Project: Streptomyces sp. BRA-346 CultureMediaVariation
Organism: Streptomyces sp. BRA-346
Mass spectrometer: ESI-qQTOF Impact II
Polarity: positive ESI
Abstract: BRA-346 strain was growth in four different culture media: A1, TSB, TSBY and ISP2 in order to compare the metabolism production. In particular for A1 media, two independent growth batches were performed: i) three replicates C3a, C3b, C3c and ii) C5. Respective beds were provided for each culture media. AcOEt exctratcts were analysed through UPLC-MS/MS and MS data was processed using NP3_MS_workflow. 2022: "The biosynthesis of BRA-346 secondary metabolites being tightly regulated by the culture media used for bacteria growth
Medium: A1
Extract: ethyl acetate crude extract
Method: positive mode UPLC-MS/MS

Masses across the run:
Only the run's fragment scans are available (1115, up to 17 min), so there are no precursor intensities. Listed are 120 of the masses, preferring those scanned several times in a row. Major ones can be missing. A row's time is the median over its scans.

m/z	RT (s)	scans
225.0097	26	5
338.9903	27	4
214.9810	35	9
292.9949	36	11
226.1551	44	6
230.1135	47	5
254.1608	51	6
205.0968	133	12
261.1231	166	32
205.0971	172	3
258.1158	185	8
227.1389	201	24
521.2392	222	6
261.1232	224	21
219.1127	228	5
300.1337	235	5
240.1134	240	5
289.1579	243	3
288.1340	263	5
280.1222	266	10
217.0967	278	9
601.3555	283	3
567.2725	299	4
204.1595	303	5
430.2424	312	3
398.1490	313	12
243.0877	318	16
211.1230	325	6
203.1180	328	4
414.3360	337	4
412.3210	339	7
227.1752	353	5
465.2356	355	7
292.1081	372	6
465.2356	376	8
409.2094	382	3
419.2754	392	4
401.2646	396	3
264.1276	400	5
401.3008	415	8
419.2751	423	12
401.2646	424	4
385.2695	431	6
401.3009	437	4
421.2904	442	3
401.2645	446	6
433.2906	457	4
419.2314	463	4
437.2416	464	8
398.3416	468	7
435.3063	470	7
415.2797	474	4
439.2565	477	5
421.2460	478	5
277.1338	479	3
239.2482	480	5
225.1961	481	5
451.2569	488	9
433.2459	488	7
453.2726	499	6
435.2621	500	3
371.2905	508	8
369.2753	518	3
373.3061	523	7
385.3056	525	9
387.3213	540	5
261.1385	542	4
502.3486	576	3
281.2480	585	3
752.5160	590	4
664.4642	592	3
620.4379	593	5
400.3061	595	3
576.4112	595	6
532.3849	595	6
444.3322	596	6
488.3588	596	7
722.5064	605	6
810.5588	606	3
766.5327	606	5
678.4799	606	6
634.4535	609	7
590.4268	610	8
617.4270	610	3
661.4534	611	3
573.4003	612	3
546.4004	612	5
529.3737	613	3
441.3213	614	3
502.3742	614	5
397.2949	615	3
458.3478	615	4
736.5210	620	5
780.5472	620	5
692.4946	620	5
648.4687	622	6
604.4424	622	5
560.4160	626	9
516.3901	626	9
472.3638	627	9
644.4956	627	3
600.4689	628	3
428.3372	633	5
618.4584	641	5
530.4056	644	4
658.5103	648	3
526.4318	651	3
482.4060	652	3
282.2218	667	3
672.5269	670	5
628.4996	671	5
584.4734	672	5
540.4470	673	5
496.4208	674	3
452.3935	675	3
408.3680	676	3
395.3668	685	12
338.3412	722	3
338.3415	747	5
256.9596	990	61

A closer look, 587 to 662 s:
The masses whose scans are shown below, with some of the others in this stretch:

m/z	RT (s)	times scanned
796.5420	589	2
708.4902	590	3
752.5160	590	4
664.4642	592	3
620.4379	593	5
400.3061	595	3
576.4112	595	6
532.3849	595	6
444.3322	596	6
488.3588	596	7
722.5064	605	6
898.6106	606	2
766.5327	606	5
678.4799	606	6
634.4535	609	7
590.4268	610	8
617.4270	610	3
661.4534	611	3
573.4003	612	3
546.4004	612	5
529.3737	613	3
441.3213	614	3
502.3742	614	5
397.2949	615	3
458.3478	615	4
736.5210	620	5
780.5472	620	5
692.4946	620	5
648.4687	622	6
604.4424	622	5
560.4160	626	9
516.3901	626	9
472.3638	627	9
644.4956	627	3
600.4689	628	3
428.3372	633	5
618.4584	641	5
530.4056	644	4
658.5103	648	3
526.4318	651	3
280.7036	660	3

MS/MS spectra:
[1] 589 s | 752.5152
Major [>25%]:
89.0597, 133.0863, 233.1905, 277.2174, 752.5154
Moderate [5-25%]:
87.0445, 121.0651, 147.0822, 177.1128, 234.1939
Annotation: Tentatively CC(C)(C)CC(C)(C)c1ccc(OCCOCCOCCOCCOCCOCCOCCOCCOCCOCCOCCOCCO)cc1 (C38H70O13, [M+NH4]+). Confidence 0.58.
Ranked candidates for C38H70O13 [M+NH4]+: CC(C)(C)CC(C)(C)c1ccc(OCCOCCOCCOCCOCCOCCOCCOCCOCCOCCOCCOCCO)cc1, p=58%; CCCCCCCCc1ccc(OCCOCCOCCOCCOCCOCCOCCOCCOCCOCCOCCOCCO)cc1, p=8%; other, p=34%
Fragment ions: 87.0445 C4H7O2+; 89.0597 C4H9O2+; 121.0651 C8H9O+; 133.0863 C6H13O3+; 177.1128 C8H17O4+; 233.1905 C16H25O+; 277.2174 C18H29O2+; 752.5154 C38H74NO13+ precursor

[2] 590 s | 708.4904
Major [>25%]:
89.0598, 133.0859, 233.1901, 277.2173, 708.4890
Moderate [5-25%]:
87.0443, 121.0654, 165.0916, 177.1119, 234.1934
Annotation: Tentatively Octoxynol-11, CC(C)(C)CC(C)(C)c1ccc(OCCOCCOCCOCCOCCOCCOCCOCCOCCOCCOCCO)cc1 (C36H66O12, [M+NH4]+). Confidence 0.57.
Ranked candidates for C36H66O12 [M+NH4]+: Octoxynol-11, CC(C)(C)CC(C)(C)c1ccc(OCCOCCOCCOCCOCCOCCOCCOCCOCCOCCOCCO)cc1, p=57%; CCCCCCCCc1ccc(OCCOCCOCCOCCOCCOCCOCCOCCOCCOCCOCCO)cc1, p=8%; other, p=35%
Fragment ions: 87.0443 C4H7O2+; 89.0598 C4H9O2+; 121.0654 C8H9O+; 133.0859 C6H13O3+; 165.0916 C10H13O2+; 177.1119 C8H17O4+; 233.1901 C16H25O+; 277.2173 C18H29O2+; 708.4890 C36H70NO12+ precursor

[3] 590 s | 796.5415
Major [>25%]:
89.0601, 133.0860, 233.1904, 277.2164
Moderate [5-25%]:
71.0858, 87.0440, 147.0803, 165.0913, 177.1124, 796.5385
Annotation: C40H78NO14+; most likely C40H74O14 as [M+NH4]+. No structure assigned. Confidence 0.95. Likely class: Benzene and substituted derivatives.
Ranked candidates for C40H74O14 [M+NH4]+: Triton X-100.13, CC(C)(C)CC(C)(C)c1ccc(OCCOCCOCCOCCOCCOCCOCCOCCOCCOCCOCCOCCOCCO)cc1, p=48%; CCCCCCCCc1ccc(OCCOCCOCCOCCOCCOCCOCCOCCOCCOCCOCCOCCOCCO)cc1, p=15%; other, p=37%
Fragment ions: 71.0858 C5H11+; 87.0440 C4H7O2+; 89.0601 C4H9O2+; 133.0860 C6H13O3+; 147.0803 C10H11O+; 165.0913 C10H13O2+; 177.1124 C8H17O4+; 233.1904 C16H25O+; 277.2164 C18H29O2+; 796.5385 C40H78NO14+ precursor

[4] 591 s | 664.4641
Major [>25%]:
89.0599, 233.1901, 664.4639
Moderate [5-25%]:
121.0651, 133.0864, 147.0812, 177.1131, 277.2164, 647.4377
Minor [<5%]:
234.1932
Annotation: C34H66NO11+; most likely C34H62O11 as [M+NH4]+. No structure assigned. Confidence 0.97.
Ranked candidates for C34H62O11 [M+NH4]+: Oxtoxynol-10, CC(C)(C)CC(C)(C)c1ccc(OCCOCCOCCOCCOCCOCCOCCOCCOCCOCCO)cc1, p=48%; CCCCCCCCc1ccc(OCCOCCOCCOCCOCCOCCOCCOCCOCCOCCO)cc1, p=10%; other, p=42%
Fragment ions: 89.0599 C4H9O2+; 121.0651 C8H9O+; 133.0864 C6H13O3+; 147.0812 C10H11O+; 233.1901 C16H25O+; 277.2164 C18H29O2+; 647.4377 C34H63O11+ (NH3 lost); 664.4639 C34H66NO11+ precursor

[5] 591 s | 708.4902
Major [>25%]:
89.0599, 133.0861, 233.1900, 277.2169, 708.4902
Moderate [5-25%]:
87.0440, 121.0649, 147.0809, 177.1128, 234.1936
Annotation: Tentatively Octoxynol-11, CC(C)(C)CC(C)(C)c1ccc(OCCOCCOCCOCCOCCOCCOCCOCCOCCOCCOCCO)cc1 (C36H66O12, [M+NH4]+). Confidence 0.57.
Ranked candidates for C36H66O12 [M+NH4]+: Octoxynol-11, CC(C)(C)CC(C)(C)c1ccc(OCCOCCOCCOCCOCCOCCOCCOCCOCCOCCOCCO)cc1, p=57%; CCCCCCCCc1ccc(OCCOCCOCCOCCOCCOCCOCCOCCOCCOCCOCCO)cc1, p=8%; other, p=35%
Fragment ions: 87.0440 C4H7O2+; 89.0599 C4H9O2+; 121.0649 C8H9O+; 133.0861 C6H13O3+; 147.0809 C10H11O+; 177.1128 C8H17O4+; 233.1900 C16H25O+; 277.2169 C18H29O2+; 708.4902 C36H70NO12+ precursor

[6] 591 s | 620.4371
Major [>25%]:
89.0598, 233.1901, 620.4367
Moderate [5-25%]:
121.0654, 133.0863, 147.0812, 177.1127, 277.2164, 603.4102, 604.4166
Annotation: Tentatively Igepal CA, CC(C)(C)CC(C)(C)c1ccc(OCCOCCOCCOCCOCCOCCOCCOCCOCCO)cc1 (C32H58O10, [M+NH4]+). Confidence 0.57. Likely class: Benzene and substituted derivatives.
Ranked candidates for C32H58O10 [M+NH4]+: Igepal CA, CC(C)(C)CC(C)(C)c1ccc(OCCOCCOCCOCCOCCOCCOCCOCCOCCO)cc1, p=57%; CCCCCCCCc1ccc(OCCOCCOCCOCCOCCOCCOCCOCCOCCO)cc1, p=13%; other, p=30%
Fragment ions: 89.0598 C4H9O2+; 121.0654 C8H9O+; 133.0863 C6H13O3+; 147.0812 C10H11O+; 177.1127 C8H17O4+; 233.1901 C16H25O+; 277.2164 C18H29O2+; 603.4102 C32H59O10+ (NH3 lost); 620.4367 C32H62NO10+ precursor

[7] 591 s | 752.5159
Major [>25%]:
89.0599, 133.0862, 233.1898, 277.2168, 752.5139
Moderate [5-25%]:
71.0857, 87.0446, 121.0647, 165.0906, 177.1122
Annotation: Likely CC(C)(C)CC(C)(C)c1ccc(OCCOCCOCCOCCOCCOCCOCCOCCOCCOCCOCCOCCO)cc1 (C38H70O13, [M+NH4]+). Confidence 0.74. Likely class: Benzene and substituted derivatives.
Ranked candidates for C38H70O13 [M+NH4]+: CC(C)(C)CC(C)(C)c1ccc(OCCOCCOCCOCCOCCOCCOCCOCCOCCOCCOCCOCCO)cc1, p=74%; CCCCCCCCc1ccc(OCCOCCOCCOCCOCCOCCOCCOCCOCCOCCOCCOCCO)cc1, p=4%; other, p=22%
Fragment ions: 71.0857 C5H11+; 87.0446 C4H7O2+; 89.0599 C4H9O2+; 121.0647 C8H9O+; 133.0862 C6H13O3+; 165.0906 C10H13O2+; 177.1122 C8H17O4+; 233.1898 C16H25O+; 277.2168 C18H29O2+; 752.5139 C38H74NO13+ precursor

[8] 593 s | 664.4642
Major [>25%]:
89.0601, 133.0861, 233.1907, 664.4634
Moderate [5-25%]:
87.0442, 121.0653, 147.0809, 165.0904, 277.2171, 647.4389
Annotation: C34H66NO11+; most likely C34H62O11 as [M+NH4]+. No structure assigned. Confidence 0.97.
Ranked candidates for C34H62O11 [M+NH4]+: Oxtoxynol-10, CC(C)(C)CC(C)(C)c1ccc(OCCOCCOCCOCCOCCOCCOCCOCCOCCOCCO)cc1, p=48%; CCCCCCCCc1ccc(OCCOCCOCCOCCOCCOCCOCCOCCOCCOCCO)cc1, p=10%; other, p=42%
Fragment ions: 87.0442 C4H7O2+; 89.0601 C4H9O2+; 121.0653 C8H9O+; 133.0861 C6H13O3+; 147.0809 C10H11O+; 165.0904 C10H13O2+; 233.1907 C16H25O+; 277.2171 C18H29O2+; 647.4389 C34H63O11+ (NH3 lost); 664.4634 C34H66NO11+ precursor

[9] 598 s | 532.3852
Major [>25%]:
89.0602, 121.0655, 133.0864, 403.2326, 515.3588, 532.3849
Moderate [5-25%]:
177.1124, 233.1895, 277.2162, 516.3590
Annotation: C28H54NO8+; most likely C28H50O8 as [M+NH4]+. No structure assigned. Confidence 0.93.
Ranked candidates for C28H50O8 [M+NH4]+: CC(C)(C)CC(C)(C)c1ccc(OCCOCCOCCOCCOCCOCCOCCO)cc1, p=52%; CCCCCCCCc1ccc(OCCOCCOCCOCCOCCOCCOCCO)cc1, p=10%; CCCCCC(C)(C)c1ccc(OCCOCCOCCOCCOCCOCCOCCO)cc1, p=5%; other, p=33%
Fragment ions: 121.0655 C8H9O+; 233.1895 C16H25O+; 277.2162 C18H29O2+; 403.2326 C20H35O8+; 515.3588 C28H51O8+ (NH3 lost); 532.3849 C28H54NO8+ precursor

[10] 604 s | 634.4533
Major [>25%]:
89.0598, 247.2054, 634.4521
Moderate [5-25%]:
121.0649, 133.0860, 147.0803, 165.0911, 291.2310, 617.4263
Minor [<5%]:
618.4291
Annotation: C33H60O10, [M+NH4]+: Nonoxynol-9 or an isomer (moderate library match). CCCCCCCCCc1ccc(OCCOCCOCCOCCOCCOCCOCCOCCOCCO)cc1. Belongs to Benzenoids / Phenol ethers.
Fragment ions: 89.0598 C4H9O2+; 121.0649 C8H9O+; 133.0860 C6H13O3+; 147.0803 C10H11O+; 165.0911 C10H13O2+; 247.2054 C17H27O+; 291.2310 C19H31O2+; 617.4263 C33H61O10+ (NH3 lost); 634.4521 C33H64NO10+ precursor

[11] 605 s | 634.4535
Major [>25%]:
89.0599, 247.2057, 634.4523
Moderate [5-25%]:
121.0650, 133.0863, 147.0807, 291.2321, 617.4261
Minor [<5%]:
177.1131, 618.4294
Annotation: Formula C33H60O10, ion [M+NH4]+. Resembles Nonoxynol-9 (CCCCCCCCCc1ccc(OCCOCCOCCOCCOCCOCCOCCOCCOCCO)cc1) but not peak for peak; possibly an isomer. Class: Benzenoids > Phenol ethers.
Fragment ions: 89.0599 C4H9O2+; 121.0650 C8H9O+; 133.0863 C6H13O3+; 147.0807 C10H11O+; 177.1131 C8H17O4+; 247.2057 C17H27O+; 291.2321 C19H31O2+; 617.4261 C33H61O10+ (NH3 lost); 634.4523 C33H64NO10+ precursor

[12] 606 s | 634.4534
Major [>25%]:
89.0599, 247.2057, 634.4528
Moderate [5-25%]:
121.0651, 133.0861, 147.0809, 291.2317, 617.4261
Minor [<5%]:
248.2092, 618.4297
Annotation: Level 3: C33H60O10 | [M+NH4]+ | Nonoxynol-9 or isomer | CCCCCCCCCc1ccc(OCCOCCOCCOCCOCCOCCOCCOCCOCCO)cc1.
Fragment ions: 89.0599 C4H9O2+; 121.0651 C8H9O+; 133.0861 C6H13O3+; 147.0809 C10H11O+; 247.2057 C17H27O+; 291.2317 C19H31O2+; 617.4261 C33H61O10+ (NH3 lost); 634.4528 C33H64NO10+ precursor

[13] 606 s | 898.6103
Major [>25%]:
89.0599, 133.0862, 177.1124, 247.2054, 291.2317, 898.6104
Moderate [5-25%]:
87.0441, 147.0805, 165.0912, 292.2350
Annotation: Tentatively CCCCCCCCCc1ccc(OCCOCCOCCOCCOCCOCCOCCOCCOCCOCCOCCOCCOCCOCCOCCO)cc1 or a related isomer (C45H84O16, [M+NH4]+). Confidence 0.52.
Ranked candidates for C45H84O16 [M+NH4]+: CCCCCCCCCc1ccc(OCCOCCOCCOCCOCCOCCOCCOCCOCCOCCOCCOCCOCCOCCOCCO)cc1, p=39%; CCC(C)CCC(CC)c1ccc(OCCOCCOCCOCCOCCOCCOCCOCCOCCOCCOCCOCCOCCOCCOCCO)cc1, p=4%; other, p=57%
Fragment ions: 87.0441 C4H7O2+; 89.0599 C4H9O2+; 133.0862 C6H13O3+; 147.0805 C10H11O+; 165.0912 C10H13O2+; 177.1124 C8H17O4+; 247.2054 C17H27O+; 291.2317 C19H31O2+; 898.6104 C45H88NO16+ precursor

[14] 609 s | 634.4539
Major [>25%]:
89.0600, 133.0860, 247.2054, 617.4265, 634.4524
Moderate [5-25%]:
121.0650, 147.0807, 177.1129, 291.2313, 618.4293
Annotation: C33H60O10, [M+NH4]+: Nonoxynol-9 or an isomer (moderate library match). CCCCCCCCCc1ccc(OCCOCCOCCOCCOCCOCCOCCOCCOCCO)cc1. Belongs to Benzenoids > Phenol ethers.
Fragment ions: 89.0600 C4H9O2+; 121.0650 C8H9O+; 133.0860 C6H13O3+; 147.0807 C10H11O+; 177.1129 C8H17O4+; 247.2054 C17H27O+; 291.2313 C19H31O2+; 617.4265 C33H61O10+ (NH3 lost); 634.4524 C33H64NO10+ precursor

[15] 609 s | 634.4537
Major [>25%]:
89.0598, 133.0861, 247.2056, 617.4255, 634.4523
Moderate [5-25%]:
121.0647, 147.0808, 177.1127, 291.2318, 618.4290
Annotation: Tentative: Nonoxynol-9 (C33H60O10, [M+NH4]+), CCCCCCCCCc1ccc(OCCOCCOCCOCCOCCOCCOCCOCCOCCO)cc1, or a close isomer.
Fragment ions: 89.0598 C4H9O2+; 121.0647 C8H9O+; 133.0861 C6H13O3+; 147.0808 C10H11O+; 177.1127 C8H17O4+; 247.2056 C17H27O+; 291.2318 C19H31O2+; 617.4255 C33H61O10+ (NH3 lost); 634.4523 C33H64NO10+ precursor

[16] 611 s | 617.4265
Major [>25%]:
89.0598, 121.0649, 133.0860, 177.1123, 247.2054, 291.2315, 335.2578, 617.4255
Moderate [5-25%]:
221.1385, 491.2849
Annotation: Appears at about the same time as scan 10, and together they fit one molecule, C33H60O10, as [M+NH4]+ there and [M+H]+ here. C33H60O10, [M+H]+: Nonoxynol-9 or an isomer (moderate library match). CCCCCCCCCc1ccc(OCCOCCOCCOCCOCCOCCOCCOCCOCCO)cc1. Belongs to Benzenoids > Phenol ethers.
Fragment ions: 121.0649 C8H9O+; 133.0860 C6H13O3+; 177.1123 C8H17O4+; 247.2054 C17H27O+; 291.2315 C19H31O2+; 491.2849 C24H43O10+; 617.4255 C33H61O10+ precursor

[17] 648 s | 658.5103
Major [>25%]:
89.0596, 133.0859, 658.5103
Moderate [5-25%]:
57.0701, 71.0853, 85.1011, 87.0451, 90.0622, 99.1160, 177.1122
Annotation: Tentatively C13-Alcohol-10-ethoxylate, CCCCCCCCCCCCCOCCOCCOCCOCCOCCOCCOCCOCCOCCOCCO or a related isomer (C33H68O11, [M+NH4]+). Confidence 0.52. Likely class: Organooxygen compounds.
Ranked candidates for C33H68O11 [M+NH4]+: C13-Alcohol-10-ethoxylate, CCCCCCCCCCCCCOCCOCCOCCOCCOCCOCCOCCOCCOCCOCCO, p=38%; CC(C)CCCCCCCCCCOCCOCCOCCOCCOCCOCCOCCOCCOCCOCCO, p=4%; other, p=58%
Fragment ions: 57.0701 C4H9+; 71.0853 C5H11+; 85.1011 C6H13+; 89.0596 C4H9O2+; 99.1160 C7H15+; 133.0859 C6H13O3+; 177.1122 C8H17O4+; 658.5103 C33H72NO11+ precursor

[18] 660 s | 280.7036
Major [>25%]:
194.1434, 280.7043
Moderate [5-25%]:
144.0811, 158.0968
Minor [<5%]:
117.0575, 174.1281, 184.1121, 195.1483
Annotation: No annotation.

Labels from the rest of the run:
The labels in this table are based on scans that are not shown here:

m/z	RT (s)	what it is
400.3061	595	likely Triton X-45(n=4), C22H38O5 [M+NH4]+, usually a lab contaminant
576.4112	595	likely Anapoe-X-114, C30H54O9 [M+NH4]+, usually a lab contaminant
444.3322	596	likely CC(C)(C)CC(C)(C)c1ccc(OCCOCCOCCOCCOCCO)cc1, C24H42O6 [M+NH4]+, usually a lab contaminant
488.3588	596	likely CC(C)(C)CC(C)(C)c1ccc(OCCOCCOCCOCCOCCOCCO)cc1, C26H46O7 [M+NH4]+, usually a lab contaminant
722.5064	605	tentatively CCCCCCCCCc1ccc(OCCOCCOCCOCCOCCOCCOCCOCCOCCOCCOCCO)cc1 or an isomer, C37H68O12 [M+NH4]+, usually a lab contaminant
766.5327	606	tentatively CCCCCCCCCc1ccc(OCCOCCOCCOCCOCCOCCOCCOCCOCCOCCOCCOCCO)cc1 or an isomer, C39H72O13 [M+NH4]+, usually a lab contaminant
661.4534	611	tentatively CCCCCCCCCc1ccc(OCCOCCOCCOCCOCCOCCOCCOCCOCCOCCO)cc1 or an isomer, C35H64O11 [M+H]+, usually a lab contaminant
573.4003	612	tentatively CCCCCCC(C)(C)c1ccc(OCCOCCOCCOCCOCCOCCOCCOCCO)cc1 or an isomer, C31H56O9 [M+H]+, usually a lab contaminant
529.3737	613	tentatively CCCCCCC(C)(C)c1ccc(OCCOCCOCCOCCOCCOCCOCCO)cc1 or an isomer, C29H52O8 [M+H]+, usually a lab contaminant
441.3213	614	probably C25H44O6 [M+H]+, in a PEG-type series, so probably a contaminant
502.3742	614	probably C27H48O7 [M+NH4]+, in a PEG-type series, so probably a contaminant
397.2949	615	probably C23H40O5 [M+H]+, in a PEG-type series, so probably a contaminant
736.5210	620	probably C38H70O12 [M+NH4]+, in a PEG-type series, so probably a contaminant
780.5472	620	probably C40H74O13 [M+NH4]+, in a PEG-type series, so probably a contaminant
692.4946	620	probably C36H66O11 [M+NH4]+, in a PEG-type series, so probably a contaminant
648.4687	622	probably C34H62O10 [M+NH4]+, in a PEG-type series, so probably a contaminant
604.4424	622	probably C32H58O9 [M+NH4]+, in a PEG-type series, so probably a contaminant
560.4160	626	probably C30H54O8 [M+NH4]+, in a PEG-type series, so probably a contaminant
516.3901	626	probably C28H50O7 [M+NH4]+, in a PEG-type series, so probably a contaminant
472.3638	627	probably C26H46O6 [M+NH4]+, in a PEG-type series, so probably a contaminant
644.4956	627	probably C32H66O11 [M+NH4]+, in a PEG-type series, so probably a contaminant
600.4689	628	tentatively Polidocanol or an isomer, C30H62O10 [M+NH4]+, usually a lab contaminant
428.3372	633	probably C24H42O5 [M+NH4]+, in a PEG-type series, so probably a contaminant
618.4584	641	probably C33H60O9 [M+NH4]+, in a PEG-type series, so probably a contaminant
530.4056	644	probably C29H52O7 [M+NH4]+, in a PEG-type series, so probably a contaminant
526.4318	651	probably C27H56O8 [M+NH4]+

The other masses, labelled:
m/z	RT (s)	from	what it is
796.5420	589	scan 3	probably C40H74O14 [M+NH4]+, in a PEG-type series, so probably a contaminant
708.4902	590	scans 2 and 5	tentatively Octoxynol-11, C36H66O12 [M+NH4]+, usually a lab contaminant
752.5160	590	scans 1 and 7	likely CC(C)(C)CC(C)(C)c1ccc(OCCOCCOCCOCCOCCOCCOCCOCCOCCOCCOCCOCCO)cc1, C38H70O13 [M+NH4]+, usually a lab contaminant
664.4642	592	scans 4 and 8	probably C34H62O11 [M+NH4]+, in a PEG-type series, so probably a contaminant
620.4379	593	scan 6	tentatively Igepal CA, C32H58O10 [M+NH4]+, usually a lab contaminant
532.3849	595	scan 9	probably C28H50O8 [M+NH4]+, in a PEG-type series, so probably a contaminant
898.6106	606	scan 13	tentatively CCCCCCCCCc1ccc(OCCOCCOCCOCCOCCOCCOCCOCCOCCOCCOCCOCCOCCOCCOCCO)cc1 or an isomer, C45H84O16 [M+NH4]+, usually a lab contaminant
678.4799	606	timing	probably [M+NH4]+ of the molecule that gives 661.4534 (C35H64O11), usually a lab contaminant
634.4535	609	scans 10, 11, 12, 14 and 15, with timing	probably [M+NH4]+ of the molecule that gives 617.4270 (tentatively Nonoxynol-9 or an isomer), usually a lab contaminant
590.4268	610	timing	probably [M+NH4]+ of the molecule that gives 573.4003 (C31H56O9), usually a lab contaminant
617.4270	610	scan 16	tentatively Nonoxynol-9 or an isomer, C33H60O10 [M+H]+, usually a lab contaminant
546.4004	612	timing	probably [M+NH4]+ of the molecule that gives 529.3737 (C29H52O8), usually a lab contaminant
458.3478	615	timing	probably [M+NH4]+ of the molecule that gives 441.3213 (C25H44O6), in a PEG-type series, so probably a contaminant
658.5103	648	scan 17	tentatively C13-Alcohol-10-ethoxylate or an isomer, C33H68O11 [M+NH4]+, usually a lab contaminant
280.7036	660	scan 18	no label

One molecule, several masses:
- At 610 s, 2 masses probably come from one molecule, tentatively Nonoxynol-9 or an isomer (C33H60O10), usually a lab contaminant: 617.4270 [M+H]+ and 634.4535 [M+NH4]+.
- At 611 s, 2 masses probably come from one molecule, tentatively CCCCCCCCCc1ccc(OCCOCCOCCOCCOCCOCCOCCOCCOCCOCCO)cc1 or an isomer (C35H64O11), usually a lab contaminant: 661.4534 [M+H]+ and 678.4799 [M+NH4]+.
- At 612 s, 2 masses probably come from one molecule, tentatively CCCCCCC(C)(C)c1ccc(OCCOCCOCCOCCOCCOCCOCCOCCO)cc1 or an isomer (C31H56O9), usually a lab contaminant: 573.4003 [M+H]+ and 590.4268 [M+NH4]+.
- At 613 s, 2 masses probably come from one molecule, tentatively CCCCCCC(C)(C)c1ccc(OCCOCCOCCOCCOCCOCCOCCO)cc1 or an isomer (C29H52O8), usually a lab contaminant: 529.3737 [M+H]+ and 546.4004 [M+NH4]+.
- At 614 s, 2 masses probably come from one molecule, C25H44O6, in a PEG-type series, so probably a contaminant: 441.3213 [M+H]+ and 458.3478 [M+NH4]+.